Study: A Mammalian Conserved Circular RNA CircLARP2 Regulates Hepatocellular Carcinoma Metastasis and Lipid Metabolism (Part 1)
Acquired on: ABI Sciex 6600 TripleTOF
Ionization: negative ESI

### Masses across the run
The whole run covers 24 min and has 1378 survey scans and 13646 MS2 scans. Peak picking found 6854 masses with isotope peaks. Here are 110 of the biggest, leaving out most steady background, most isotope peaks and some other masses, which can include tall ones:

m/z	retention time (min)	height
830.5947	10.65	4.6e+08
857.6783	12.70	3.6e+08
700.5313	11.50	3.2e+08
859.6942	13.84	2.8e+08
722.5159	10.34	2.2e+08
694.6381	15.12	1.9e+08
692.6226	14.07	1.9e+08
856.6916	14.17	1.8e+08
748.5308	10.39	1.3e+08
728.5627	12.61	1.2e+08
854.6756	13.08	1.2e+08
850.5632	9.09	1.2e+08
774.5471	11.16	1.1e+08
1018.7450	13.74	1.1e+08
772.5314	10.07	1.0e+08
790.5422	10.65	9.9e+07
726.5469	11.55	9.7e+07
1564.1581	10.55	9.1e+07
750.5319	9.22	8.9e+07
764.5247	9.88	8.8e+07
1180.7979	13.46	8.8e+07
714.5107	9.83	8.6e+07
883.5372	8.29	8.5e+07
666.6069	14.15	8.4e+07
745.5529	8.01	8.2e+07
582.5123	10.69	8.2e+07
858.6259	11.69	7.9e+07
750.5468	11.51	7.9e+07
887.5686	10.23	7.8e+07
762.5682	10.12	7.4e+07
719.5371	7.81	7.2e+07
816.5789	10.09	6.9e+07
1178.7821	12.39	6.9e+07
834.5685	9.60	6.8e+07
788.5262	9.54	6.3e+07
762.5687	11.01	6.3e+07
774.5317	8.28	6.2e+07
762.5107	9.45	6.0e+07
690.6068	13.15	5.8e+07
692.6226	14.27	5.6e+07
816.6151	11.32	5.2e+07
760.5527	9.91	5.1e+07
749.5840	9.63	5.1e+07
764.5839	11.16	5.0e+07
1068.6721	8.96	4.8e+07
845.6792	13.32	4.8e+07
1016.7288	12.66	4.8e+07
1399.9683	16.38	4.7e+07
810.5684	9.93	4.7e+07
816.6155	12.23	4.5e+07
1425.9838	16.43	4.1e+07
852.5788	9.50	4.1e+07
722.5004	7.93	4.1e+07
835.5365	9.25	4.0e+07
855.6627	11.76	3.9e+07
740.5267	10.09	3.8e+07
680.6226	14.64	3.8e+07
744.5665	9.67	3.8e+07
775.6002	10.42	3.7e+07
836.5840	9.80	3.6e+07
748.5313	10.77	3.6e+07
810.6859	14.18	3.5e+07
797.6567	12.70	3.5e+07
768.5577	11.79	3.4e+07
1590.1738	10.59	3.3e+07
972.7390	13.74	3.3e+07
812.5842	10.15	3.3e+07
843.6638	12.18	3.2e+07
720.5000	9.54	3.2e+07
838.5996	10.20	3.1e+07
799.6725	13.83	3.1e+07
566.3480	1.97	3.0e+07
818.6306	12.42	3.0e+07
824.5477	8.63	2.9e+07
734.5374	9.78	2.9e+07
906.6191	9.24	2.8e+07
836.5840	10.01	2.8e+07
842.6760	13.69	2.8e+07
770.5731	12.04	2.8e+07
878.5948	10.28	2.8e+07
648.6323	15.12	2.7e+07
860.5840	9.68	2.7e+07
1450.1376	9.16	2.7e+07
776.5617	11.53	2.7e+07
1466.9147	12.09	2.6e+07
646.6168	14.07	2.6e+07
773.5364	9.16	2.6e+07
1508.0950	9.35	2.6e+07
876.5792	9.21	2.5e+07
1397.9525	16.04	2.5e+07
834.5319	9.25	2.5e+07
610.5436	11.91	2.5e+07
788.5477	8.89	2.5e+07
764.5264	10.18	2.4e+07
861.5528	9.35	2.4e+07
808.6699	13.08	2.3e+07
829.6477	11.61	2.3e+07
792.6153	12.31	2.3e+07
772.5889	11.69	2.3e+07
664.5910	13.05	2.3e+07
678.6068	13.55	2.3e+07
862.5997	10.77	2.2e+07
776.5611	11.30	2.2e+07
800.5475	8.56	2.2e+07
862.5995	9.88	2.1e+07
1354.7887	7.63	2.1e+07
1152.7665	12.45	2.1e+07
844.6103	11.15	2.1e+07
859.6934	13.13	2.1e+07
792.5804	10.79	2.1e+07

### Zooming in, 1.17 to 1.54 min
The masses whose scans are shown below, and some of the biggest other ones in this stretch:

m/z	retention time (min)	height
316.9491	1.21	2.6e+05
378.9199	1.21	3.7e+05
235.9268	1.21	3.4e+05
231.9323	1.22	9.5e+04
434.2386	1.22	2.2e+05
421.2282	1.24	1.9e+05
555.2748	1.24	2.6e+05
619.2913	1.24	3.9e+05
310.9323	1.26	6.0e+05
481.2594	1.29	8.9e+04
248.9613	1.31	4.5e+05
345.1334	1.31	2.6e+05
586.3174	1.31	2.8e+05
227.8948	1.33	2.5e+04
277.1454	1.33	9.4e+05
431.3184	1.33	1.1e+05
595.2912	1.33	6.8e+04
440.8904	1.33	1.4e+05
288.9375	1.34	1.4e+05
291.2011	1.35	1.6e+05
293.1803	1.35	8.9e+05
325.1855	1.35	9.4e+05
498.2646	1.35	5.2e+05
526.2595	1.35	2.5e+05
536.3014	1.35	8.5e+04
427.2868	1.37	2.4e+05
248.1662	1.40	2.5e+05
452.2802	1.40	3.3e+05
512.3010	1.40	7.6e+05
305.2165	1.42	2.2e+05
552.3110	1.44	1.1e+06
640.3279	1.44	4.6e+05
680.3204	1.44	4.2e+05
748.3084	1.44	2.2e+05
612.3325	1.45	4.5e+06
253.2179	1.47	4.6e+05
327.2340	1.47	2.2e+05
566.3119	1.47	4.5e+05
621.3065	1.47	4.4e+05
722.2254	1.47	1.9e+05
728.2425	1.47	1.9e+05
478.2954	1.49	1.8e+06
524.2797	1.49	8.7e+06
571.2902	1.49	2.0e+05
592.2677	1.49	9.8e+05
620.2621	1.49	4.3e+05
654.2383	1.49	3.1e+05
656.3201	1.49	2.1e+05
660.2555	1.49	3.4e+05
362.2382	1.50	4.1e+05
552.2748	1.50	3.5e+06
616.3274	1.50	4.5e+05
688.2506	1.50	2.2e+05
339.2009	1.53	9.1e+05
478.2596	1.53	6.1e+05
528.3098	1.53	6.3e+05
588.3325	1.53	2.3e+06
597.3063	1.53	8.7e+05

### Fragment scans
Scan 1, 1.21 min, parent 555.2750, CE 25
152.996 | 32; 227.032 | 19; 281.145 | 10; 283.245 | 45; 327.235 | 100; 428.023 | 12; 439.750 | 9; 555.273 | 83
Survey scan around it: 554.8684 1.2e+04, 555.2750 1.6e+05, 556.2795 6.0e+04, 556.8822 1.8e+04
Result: Fragment formulas: 327.235 C22H31O2-, 152.996 C3H6O5P-. Fragments are those of a lysophosphatidylglycerol. Mass fits LPG 22:6, C28H45O9P, as [M-H]-.

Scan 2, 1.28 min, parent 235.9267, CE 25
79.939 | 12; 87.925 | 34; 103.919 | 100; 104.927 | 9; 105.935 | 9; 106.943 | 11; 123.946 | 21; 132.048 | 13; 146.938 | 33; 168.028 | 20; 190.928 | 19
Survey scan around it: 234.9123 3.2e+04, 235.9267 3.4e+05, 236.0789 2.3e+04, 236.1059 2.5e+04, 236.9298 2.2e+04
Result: Reads as inorganic or metal-containing ion. Estimated probability 0.80.

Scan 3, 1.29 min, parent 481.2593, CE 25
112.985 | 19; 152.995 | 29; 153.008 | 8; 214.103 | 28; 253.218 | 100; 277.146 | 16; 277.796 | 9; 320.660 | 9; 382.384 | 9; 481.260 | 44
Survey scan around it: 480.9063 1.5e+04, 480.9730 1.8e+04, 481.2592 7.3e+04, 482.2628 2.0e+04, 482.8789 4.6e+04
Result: C22H42O9P-; most likely C22H43O9P as [M-H]-. No structure assigned. Estimated probability 0.74.

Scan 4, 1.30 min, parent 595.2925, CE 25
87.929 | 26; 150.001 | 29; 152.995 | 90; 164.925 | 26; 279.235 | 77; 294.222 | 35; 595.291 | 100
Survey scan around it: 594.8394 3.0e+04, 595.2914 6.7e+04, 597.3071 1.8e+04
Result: Composition C27H48O12P-; not identified further. This scan alone may not settle the call.

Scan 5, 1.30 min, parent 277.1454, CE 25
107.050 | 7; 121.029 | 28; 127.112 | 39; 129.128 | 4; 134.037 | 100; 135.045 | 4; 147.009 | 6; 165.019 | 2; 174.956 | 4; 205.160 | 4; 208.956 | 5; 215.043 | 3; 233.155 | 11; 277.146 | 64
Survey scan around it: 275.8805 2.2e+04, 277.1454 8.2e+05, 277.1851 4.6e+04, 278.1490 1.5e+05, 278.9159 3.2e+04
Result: Losses from the precursor: CO2 to 233.155. Composition C16H21O4-; not identified further. This scan alone may not settle the call.

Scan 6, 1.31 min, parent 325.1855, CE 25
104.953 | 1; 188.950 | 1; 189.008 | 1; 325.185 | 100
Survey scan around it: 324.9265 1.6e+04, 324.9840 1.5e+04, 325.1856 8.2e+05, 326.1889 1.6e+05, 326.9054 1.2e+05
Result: Ion formula probably C18H29O3S-.

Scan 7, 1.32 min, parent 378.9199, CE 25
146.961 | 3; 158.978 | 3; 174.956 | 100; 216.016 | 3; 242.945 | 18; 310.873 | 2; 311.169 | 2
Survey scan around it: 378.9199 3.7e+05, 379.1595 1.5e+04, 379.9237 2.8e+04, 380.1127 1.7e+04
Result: Reads as inorganic or metal-containing ion. Estimated probability 0.80.

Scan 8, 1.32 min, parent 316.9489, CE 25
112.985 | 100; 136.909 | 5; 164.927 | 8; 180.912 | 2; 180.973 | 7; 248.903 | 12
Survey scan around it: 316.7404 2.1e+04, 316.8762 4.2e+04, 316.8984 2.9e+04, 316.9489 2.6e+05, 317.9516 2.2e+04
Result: Reads as inorganic or metal-containing ion. Estimated probability 0.80.

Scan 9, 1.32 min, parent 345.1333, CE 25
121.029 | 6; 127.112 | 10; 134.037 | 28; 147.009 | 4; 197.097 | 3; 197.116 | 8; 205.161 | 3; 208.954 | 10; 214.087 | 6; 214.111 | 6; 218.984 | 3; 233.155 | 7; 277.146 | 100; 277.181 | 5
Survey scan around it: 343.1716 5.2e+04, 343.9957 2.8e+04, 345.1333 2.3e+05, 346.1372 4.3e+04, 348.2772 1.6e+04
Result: Tentatively 2-(2-methylheptoxycarbonyl)benzoic acid, CCCCCC(C)COC(=O)c1ccccc1C(=O)O or a related isomer (C16H22O4, [M-H+HCOONa]-). Estimated probability 0.51. Class: Benzene and substituted derivatives. This ion alone may not settle the call.

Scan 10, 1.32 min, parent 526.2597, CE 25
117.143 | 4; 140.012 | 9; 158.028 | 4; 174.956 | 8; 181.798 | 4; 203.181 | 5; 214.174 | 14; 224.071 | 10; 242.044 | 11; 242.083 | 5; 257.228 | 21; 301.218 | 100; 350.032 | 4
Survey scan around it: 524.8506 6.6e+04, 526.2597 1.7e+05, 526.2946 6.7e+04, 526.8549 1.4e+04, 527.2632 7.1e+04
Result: C26H41NO8P-; most likely C26H42NO8P as [M-H]-. No structure assigned. Estimated probability 0.79. Class: Glycerophospholipids.
Candidates for C26H42NO8P [M-H]-, with the chance of each:
CCC=CCC=CCC=CCC=CCC=CCCCC(=O)OCC(COP(=O)(O)OCCN)OC=O (in silico) (7%)
CCC=CCC=CCC=CCC=CCC=CCCCC(=O)OC(COC=O)COP(=O)(O)OCCN (in silico) (3%)
other (90%)

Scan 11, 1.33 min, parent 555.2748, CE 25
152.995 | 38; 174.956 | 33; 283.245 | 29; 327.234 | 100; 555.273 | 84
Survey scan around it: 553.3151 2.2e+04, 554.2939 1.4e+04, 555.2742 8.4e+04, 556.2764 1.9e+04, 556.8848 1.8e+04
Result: Probably LPG 22:6, C28H45O9P, as [M-H]-. Estimated probability 0.81.

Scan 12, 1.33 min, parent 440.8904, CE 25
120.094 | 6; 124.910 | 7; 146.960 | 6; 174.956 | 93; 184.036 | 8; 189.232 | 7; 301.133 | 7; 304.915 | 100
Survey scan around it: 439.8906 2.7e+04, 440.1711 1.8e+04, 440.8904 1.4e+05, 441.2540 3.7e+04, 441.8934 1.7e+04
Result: Reads as inorganic or metal-containing ion. This scan alone may not settle the call. Estimated probability 0.78.

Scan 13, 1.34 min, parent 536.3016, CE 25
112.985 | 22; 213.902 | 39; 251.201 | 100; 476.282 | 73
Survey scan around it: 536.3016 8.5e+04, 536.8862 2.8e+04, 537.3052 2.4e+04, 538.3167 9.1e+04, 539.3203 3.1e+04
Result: Ion formula probably C25H47NO9P-. This scan alone may not settle the call.

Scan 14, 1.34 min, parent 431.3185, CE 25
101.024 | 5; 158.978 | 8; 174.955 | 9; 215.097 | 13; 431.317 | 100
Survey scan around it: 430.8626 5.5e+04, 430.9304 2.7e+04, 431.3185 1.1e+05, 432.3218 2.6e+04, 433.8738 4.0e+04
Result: Ion formula probably C27H43O4-.

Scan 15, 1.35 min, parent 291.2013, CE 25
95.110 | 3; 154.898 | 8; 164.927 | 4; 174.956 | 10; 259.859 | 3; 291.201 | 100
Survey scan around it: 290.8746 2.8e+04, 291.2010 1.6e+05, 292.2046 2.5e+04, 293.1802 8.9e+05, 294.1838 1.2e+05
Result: Reads as inorganic or metal-containing ion. This scan alone may not settle the call. Estimated probability 0.78.

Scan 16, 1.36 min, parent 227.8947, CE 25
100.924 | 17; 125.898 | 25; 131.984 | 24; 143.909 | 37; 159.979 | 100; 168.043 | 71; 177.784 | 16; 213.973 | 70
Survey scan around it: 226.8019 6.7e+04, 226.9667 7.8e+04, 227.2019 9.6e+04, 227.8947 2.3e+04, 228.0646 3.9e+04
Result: Reads as inorganic or metal-containing ion. Estimated probability 0.80. The spectrum may be mixed.

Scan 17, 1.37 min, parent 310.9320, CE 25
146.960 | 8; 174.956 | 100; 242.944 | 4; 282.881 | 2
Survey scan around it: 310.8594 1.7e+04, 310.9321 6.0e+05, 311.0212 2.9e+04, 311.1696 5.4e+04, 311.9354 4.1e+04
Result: Reads as inorganic or metal-containing ion. Estimated probability 0.80.

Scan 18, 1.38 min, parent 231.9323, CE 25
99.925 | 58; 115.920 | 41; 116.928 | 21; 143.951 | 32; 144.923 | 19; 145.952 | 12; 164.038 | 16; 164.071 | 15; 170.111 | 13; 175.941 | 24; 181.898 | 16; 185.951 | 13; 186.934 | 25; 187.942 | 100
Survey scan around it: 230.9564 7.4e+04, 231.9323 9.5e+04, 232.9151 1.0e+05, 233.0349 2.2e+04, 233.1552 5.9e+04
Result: Reads as inorganic or metal-containing ion. Estimated probability 0.80.

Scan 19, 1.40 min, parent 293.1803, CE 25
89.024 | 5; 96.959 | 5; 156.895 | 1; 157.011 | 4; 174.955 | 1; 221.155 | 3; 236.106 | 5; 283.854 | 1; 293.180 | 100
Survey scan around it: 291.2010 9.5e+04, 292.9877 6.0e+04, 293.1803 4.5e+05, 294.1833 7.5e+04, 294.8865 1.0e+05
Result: C14H29O4S-; most likely C14H30O4S as [M-H]-. No structure assigned.

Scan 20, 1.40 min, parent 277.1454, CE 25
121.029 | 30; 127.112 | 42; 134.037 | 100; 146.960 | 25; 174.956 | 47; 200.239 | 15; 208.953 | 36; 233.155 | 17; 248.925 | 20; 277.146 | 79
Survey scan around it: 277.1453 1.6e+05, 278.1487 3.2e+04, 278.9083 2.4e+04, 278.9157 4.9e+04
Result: Appears at about the same time as scan 9, and the two masses fit one molecule, C16H22O4, as [M-H+HCOONa]- there and [M-H]- here. Going by this scan only: Losses from the precursor: CO2 to 233.155. Tentatively MEHP, CCCCC(CC)COC(=O)c1ccccc1C(=O)O or a related isomer (C16H22O4, [M-H]-).

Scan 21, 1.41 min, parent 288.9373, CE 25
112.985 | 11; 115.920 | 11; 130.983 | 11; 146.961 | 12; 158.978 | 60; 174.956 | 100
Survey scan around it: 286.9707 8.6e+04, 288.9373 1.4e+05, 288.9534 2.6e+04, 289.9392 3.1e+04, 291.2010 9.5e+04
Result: Reads as inorganic or metal-containing ion. Estimated probability 0.80.

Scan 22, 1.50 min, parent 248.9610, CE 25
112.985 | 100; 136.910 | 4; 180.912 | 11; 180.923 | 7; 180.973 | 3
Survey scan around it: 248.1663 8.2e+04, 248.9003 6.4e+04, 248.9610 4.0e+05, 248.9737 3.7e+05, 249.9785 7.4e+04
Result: Composition C10H2O6P-; not identified further. Possibly formed in the source. The spectrum may be mixed.

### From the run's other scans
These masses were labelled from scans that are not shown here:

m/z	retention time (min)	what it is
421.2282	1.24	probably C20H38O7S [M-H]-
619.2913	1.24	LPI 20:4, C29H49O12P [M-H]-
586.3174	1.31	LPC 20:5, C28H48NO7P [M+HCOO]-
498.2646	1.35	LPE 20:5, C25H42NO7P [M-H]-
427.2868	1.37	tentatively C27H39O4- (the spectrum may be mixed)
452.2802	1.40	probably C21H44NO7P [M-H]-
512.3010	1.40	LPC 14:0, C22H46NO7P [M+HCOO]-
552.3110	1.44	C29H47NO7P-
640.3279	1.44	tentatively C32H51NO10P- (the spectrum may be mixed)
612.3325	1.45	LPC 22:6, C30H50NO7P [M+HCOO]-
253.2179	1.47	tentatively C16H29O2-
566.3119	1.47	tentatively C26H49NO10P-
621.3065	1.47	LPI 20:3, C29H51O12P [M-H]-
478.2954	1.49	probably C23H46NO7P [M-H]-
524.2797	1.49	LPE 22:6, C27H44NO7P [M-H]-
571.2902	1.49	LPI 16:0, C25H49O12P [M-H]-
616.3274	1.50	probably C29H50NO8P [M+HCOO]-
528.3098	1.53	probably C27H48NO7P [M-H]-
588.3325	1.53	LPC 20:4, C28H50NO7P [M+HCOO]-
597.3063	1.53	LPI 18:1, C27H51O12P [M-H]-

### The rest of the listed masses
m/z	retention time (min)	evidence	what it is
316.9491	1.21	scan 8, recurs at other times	probably an inorganic or metal-containing ion (perhaps background, or a peak's tail)
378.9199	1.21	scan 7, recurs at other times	probably an inorganic or metal-containing ion (perhaps background, or a peak's tail)
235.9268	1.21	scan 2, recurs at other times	probably an inorganic or metal-containing ion (perhaps background, or a peak's tail)
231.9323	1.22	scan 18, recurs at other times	probably an inorganic or metal-containing ion (perhaps background, or a peak's tail)
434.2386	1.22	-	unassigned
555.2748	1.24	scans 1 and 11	LPG 22:6, C28H45O9P [M-H]-
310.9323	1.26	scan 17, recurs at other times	probably an inorganic or metal-containing ion (perhaps background, or a peak's tail)
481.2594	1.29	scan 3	probably C22H43O9P [M-H]-
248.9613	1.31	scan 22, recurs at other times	probably C10H2O6P- (the spectrum may be mixed) (perhaps background, or a peak's tail)
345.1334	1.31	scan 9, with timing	tentatively 2-(2-methylheptoxycarbonyl)benzoic acid or an isomer, C16H22O4 [M-H+HCOONa]-, usually a lab contaminant, though it may just be [M-H+HCOONa]- of the molecule that gives 277.1454 (tentatively MEHP or an isomer), usually a lab contaminant
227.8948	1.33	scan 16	probably an inorganic or metal-containing ion
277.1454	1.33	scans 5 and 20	tentatively MEHP or an isomer, C16H22O4 [M-H]-, usually a lab contaminant
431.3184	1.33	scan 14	tentatively C27H43O4-
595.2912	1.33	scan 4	probably C27H48O12P-
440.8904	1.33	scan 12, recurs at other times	probably an inorganic or metal-containing ion (perhaps background, or a peak's tail)
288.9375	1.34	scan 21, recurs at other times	probably an inorganic or metal-containing ion (perhaps background, or a peak's tail)
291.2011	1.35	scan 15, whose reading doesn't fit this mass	unassigned
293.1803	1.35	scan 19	probably C14H30O4S [M-H]-
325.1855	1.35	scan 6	tentatively C18H29O3S-
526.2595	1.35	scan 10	probably C26H42NO8P [M-H]-
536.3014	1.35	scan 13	tentatively C25H47NO9P-
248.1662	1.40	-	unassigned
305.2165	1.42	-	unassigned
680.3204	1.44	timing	probably [M+HCOO+HCOONa]- of the molecule that gives 612.3325 (LPC 22:6)
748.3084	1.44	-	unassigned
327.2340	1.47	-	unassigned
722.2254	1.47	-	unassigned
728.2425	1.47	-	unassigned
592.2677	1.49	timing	probably [M-H+HCOONa]- of the molecule that gives 524.2797 (LPE 22:6)
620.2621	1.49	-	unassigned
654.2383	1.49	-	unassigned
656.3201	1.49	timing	probably [M+HCOO+HCOONa]- of the molecule that gives 588.3325 (LPC 20:4)
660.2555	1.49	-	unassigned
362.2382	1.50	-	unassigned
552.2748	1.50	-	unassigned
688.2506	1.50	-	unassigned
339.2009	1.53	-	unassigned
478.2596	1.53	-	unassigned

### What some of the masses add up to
- At 1.45 min, 2 masses probably come from one molecule, LPC 22:6 (C30H50NO7P): 612.3325 [M+HCOO]- and 680.3204 [M+HCOO+HCOONa]-.
- At 1.49 min, 2 masses probably come from one molecule, LPE 22:6 (C27H44NO7P): 524.2797 [M-H]- and 592.2677 [M-H+HCOONa]-.
- At 1.53 min, 2 masses probably come from one molecule, LPC 20:4 (C28H50NO7P): 588.3325 [M+HCOO]- and 656.3201 [M+HCOO+HCOONa]-.